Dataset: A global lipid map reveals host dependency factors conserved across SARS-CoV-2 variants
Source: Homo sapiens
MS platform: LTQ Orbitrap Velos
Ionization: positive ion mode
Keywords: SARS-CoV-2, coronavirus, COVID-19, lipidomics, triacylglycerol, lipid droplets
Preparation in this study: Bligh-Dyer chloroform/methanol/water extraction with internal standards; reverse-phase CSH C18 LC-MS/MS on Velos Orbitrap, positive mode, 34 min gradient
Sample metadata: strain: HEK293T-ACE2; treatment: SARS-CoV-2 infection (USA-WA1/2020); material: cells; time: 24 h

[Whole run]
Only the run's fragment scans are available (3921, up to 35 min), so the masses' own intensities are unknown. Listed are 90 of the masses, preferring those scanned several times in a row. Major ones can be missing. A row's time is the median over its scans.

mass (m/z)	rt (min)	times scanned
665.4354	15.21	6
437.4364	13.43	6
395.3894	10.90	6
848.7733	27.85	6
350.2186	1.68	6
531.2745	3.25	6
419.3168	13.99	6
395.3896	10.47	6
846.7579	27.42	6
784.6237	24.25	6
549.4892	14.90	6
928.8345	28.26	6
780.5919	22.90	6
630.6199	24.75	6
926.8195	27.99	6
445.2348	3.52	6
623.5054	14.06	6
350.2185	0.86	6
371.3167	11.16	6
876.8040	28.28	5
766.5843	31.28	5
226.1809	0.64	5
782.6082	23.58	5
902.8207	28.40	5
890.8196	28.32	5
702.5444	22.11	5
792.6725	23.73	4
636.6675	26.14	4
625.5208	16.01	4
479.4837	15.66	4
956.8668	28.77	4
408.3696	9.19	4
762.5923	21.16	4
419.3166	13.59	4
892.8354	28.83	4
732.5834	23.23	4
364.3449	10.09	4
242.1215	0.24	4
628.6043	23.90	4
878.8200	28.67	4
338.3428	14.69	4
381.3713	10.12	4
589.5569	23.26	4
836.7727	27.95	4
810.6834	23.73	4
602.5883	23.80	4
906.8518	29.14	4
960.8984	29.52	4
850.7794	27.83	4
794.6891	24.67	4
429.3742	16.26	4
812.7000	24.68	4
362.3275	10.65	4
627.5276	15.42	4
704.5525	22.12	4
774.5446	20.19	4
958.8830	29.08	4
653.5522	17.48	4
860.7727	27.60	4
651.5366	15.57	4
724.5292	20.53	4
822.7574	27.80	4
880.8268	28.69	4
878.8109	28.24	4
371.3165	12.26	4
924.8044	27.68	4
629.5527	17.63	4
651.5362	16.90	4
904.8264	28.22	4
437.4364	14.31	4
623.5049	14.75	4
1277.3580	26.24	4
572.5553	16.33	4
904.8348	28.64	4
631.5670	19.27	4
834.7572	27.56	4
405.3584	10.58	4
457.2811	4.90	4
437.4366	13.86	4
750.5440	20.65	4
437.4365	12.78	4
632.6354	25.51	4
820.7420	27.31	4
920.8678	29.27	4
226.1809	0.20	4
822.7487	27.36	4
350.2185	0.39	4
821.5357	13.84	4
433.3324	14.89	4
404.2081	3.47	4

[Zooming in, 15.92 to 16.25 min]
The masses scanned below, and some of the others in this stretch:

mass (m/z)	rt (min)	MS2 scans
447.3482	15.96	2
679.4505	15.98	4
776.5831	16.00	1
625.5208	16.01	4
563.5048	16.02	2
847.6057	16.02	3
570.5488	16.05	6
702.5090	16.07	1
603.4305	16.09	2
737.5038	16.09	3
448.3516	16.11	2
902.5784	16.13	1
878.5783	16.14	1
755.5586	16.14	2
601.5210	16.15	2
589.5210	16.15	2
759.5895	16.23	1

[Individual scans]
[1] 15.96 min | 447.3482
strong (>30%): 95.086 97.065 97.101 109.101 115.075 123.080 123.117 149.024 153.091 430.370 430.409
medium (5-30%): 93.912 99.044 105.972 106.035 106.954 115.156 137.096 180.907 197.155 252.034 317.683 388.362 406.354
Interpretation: Composition C28H47O4+; not identified further. Estimated probability 0.93.
Peaks: 197.155 = C12H21O2+ | 153.091 = C9H13O2+ | 149.024 = C8H5O3+ | 137.096 = C9H13O+ | 123.117 = C9H15+ | 123.080 = C8H11O+ | 115.075 = C6H11O2+ | 109.101 = C8H13+ | 99.044 = C5H7O2+ | 97.101 = C7H13+ | 97.065 = C6H9O+ | 95.086 = C7H11+

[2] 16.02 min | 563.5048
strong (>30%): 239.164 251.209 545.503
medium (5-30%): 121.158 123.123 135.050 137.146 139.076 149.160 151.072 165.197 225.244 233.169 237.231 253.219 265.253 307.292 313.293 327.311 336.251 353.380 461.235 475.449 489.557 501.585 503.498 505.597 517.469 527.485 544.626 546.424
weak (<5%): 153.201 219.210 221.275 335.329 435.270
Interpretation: Tentative composition C36H67O4+. Much of the strong signal is not assigned to this ion.

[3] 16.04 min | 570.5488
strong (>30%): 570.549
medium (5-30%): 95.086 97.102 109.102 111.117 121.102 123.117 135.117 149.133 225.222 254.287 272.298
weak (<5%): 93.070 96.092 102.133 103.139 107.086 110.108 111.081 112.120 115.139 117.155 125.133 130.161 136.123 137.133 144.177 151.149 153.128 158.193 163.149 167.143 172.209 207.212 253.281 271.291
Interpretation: By mass alone: 163.149 C12H19+, 153.128 C10H17O+, 151.149 C11H19+, 149.133 C11H17+, 137.133 C10H17+, 135.117 C10H15+, 125.133 C9H17+, 123.117 C9H15+, 121.102 C9H13+, 111.117 C8H15+, 109.102 C8H13+, 107.086 C8H11+, 97.102 C7H13+, 95.086 C7H11+, 93.070 C7H9+. Ranked ion formulas (unconfirmed): C35H72NO4+ 0.25. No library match.

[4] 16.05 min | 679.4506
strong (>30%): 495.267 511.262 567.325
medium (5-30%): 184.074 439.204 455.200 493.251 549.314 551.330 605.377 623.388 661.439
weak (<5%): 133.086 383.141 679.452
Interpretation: C42H64O5P+; most likely C42H63O5P as [M+H]+. No structure assigned. Estimated probability 0.88.
Peaks: 679.452 = C42H64O5P+ (precursor) | 661.439 = C42H62O4P+ loss of H2O | 623.388 = C38H56O5P+ loss of C4H8 | 605.377 = C38H54O4P+ loss of C4H10O | 567.325 = C34H48O5P+ | 551.330 = C34H48O4P+ | 549.314 = C34H46O4P+ | 511.262 = C30H40O5P+ | 495.267 = C30H40O4P+ | 493.251 = C30H38O4P+ | 455.200 = C26H32O5P+ | 439.204 = C26H32O4P+
Possible structures for C42H63O5P [M+H]+ (probability): CC(C)(C)c1ccc(OP(=O)(Oc2ccc(C(C)(C)C)cc2C(C)(C)C)Oc2ccc(C(C)(C)CO)cc2C(C)(C)C)c(C(C)(C)C)c1 (in silico), p=0.15 | CC(C)(C)c1ccc(OP(=O)(Oc2ccc(C(C)(C)C)cc2C(C)(C)C)Oc2ccc(C(C)(C)C)cc2C(C)(C)CO)c(C(C)(C)C)c1 (in silico), p=0.03 | none of these, p=0.82

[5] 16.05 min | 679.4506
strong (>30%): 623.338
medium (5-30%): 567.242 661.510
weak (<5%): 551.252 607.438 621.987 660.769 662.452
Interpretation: Tentative composition C42H64O5P+. This scan alone may not settle the call. Much of the strong signal is not assigned to this ion.

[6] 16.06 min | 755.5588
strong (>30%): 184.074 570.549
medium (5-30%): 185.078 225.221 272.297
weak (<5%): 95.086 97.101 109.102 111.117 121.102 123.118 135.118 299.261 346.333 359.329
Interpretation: Ranked ion formulas (unconfirmed): C45H75N2O7+ 0.11. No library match.

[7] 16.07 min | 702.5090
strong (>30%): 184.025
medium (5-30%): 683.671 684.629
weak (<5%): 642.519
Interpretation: Tentative composition C38H73NO8P+. Estimated probability 0.84. Class: Glycerophospholipids. This scan alone may not settle the call.
Peaks: 184.025 = C7H6NO5+

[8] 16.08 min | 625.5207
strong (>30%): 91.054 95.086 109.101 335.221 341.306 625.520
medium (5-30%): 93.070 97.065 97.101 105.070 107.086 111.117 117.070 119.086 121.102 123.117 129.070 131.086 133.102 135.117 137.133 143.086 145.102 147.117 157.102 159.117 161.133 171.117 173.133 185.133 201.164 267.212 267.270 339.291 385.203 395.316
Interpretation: Tentative composition C41H69O4+.
Peaks: 625.520 = C41H69O4+ (precursor) | 395.316 = C24H43O4+ | 341.306 = C21H41O3+ | 339.291 = C21H39O3+ | 267.270 = C18H35O+ | 267.212 = C20H27+ | 201.164 = C15H21+ | 185.133 = C14H17+ | 173.133 = C13H17+ | 171.117 = C13H15+ | 161.133 = C12H17+ | 159.117 = C12H15+ | 157.102 = C12H13+ | 147.117 = C11H15+ | 145.102 = C11H13+ | 143.086 = C11H11+ | 137.133 = C10H17+ | 135.117 = C10H15+ | 133.102 = C10H13+ | 131.086 = C10H11+ | 129.070 = C10H9+ | 123.117 = C9H15+ | 121.102 = C9H13+ | 119.086 = C9H11+ | 117.070 = C9H9+ | 111.117 = C8H15+ | 109.101 = C8H13+ | 107.086 = C8H11+ | 105.070 = C8H9+ | 97.101 = C7H13+ | 97.065 = C6H9O+ | 95.086 = C7H11+ | 93.070 = C7H9+ | 91.054 = C7H7+

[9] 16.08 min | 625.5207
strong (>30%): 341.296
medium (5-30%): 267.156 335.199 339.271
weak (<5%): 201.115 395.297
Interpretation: Composition C41H69O4+; not identified further. This scan alone may not settle the call. Much of the strong signal is not assigned to this ion.

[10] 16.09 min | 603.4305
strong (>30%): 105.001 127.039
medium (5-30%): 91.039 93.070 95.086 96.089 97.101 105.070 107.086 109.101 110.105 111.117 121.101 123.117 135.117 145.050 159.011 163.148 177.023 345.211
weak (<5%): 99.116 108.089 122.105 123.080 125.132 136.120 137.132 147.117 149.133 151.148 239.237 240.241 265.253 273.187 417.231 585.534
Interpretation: By mass alone: 163.148 C12H19+, 145.050 C6H9O4+, 135.117 C10H15+, 127.039 C6H7O3+, 123.117 C9H15+, 121.101 C9H13+, 111.117 C8H15+, 109.101 C8H13+, 107.086 C8H11+, 105.070 C8H9+, 97.101 C7H13+, 95.086 C7H11+, 93.070 C7H9+, 91.039 C3H7O3+. Ranked ion formulas (unconfirmed): C33H63O7S+ 0.13. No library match.

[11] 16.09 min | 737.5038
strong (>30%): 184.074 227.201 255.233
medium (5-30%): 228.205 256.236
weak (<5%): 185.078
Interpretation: Ranked ion formulas (unconfirmed): C36H74NaO13+ 0.23. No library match.

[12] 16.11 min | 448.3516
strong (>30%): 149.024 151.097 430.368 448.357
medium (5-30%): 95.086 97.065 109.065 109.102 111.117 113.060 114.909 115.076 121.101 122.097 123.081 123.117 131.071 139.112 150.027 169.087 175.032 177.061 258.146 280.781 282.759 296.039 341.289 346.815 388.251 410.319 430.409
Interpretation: By mass alone: 151.097 C6H15O4+, 139.112 C9H15O+, 131.071 C6H11O3+, 123.117 C9H15+, 123.081 C8H11O+, 122.097 C8H12N+, 115.076 C6H11O2+, 113.060 C6H9O2+, 111.117 C8H15+, 109.102 C8H13+, 109.065 C7H9O+, 95.086 C7H11+. No formula scored well. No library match.

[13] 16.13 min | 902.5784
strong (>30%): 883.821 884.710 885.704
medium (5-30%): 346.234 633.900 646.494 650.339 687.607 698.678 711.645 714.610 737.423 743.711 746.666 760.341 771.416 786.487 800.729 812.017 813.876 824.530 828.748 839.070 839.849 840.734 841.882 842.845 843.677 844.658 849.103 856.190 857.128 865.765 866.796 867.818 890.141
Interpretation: Tentative composition C47H85NO13P+. This scan alone may not settle the call. Much of the strong signal is not assigned to this ion.

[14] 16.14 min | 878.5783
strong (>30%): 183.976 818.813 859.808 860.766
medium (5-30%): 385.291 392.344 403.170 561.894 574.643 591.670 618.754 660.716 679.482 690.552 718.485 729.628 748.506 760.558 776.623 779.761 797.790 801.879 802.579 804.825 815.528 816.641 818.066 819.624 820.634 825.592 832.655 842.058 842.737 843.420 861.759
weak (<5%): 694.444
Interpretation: Tentative composition C45H85NO13P+. This scan alone may not settle the call. Much of the strong signal is not assigned to this ion.

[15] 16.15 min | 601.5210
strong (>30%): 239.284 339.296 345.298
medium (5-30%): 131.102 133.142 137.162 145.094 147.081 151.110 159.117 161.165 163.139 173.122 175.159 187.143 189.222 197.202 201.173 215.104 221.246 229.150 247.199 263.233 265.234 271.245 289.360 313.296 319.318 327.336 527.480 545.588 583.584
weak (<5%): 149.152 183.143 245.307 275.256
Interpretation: Tentative composition C39H69O4+. Much of the strong signal is not assigned to this ion.

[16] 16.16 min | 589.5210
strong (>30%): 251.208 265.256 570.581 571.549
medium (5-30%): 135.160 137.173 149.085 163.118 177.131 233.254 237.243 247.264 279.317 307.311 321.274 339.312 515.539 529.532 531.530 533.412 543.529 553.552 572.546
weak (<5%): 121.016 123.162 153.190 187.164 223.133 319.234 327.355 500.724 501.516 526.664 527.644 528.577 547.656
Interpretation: Composition C38H69O4+; not identified further. This scan alone may not settle the call. Much of the strong signal is not assigned to this ion.

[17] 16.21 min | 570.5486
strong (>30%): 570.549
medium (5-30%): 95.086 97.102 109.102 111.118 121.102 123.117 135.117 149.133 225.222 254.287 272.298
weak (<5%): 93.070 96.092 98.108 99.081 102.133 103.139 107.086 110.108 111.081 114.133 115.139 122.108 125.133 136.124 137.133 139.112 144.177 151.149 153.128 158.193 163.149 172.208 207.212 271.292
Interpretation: By mass alone: 163.149 C12H19+, 153.128 C10H17O+, 151.149 C11H19+, 149.133 C11H17+, 137.133 C10H17+, 135.117 C10H15+, 125.133 C9H17+, 123.117 C9H15+, 121.102 C9H13+, 111.118 C8H15+, 109.102 C8H13+, 107.086 C8H11+, 97.102 C7H13+, 95.086 C7H11+, 93.070 C7H9+. No formula scored well. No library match.

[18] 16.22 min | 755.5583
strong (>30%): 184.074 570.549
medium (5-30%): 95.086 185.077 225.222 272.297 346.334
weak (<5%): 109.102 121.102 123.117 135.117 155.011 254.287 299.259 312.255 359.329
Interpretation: By mass alone: 95.086 C7H11+. Ranked ion formulas (unconfirmed): C45H75N2O7+ 0.14. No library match.

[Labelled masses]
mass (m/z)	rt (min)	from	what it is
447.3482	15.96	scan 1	C28H47O4+
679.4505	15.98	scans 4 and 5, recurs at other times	probably C42H63O5P [M+H]+ (perhaps background, or a peak's tail)
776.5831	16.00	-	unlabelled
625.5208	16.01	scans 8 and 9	tentatively C41H69O4+
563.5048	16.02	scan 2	tentatively C36H67O4+ (the spectrum may be mixed)
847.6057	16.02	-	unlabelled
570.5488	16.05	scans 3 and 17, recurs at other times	unlabelled (perhaps background, or a peak's tail)
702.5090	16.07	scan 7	tentatively C38H73NO8P+
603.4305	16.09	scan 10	unlabelled
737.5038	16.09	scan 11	unlabelled
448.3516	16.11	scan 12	unlabelled
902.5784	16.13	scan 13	tentatively C47H85NO13P+ (the spectrum may be mixed)
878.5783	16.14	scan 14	tentatively C45H85NO13P+ (the spectrum may be mixed)
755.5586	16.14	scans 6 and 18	unlabelled
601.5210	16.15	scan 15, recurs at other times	tentatively C39H69O4+ (the spectrum may be mixed) (perhaps background, or a peak's tail)
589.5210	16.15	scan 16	probably C38H69O4+ (the spectrum may be mixed)
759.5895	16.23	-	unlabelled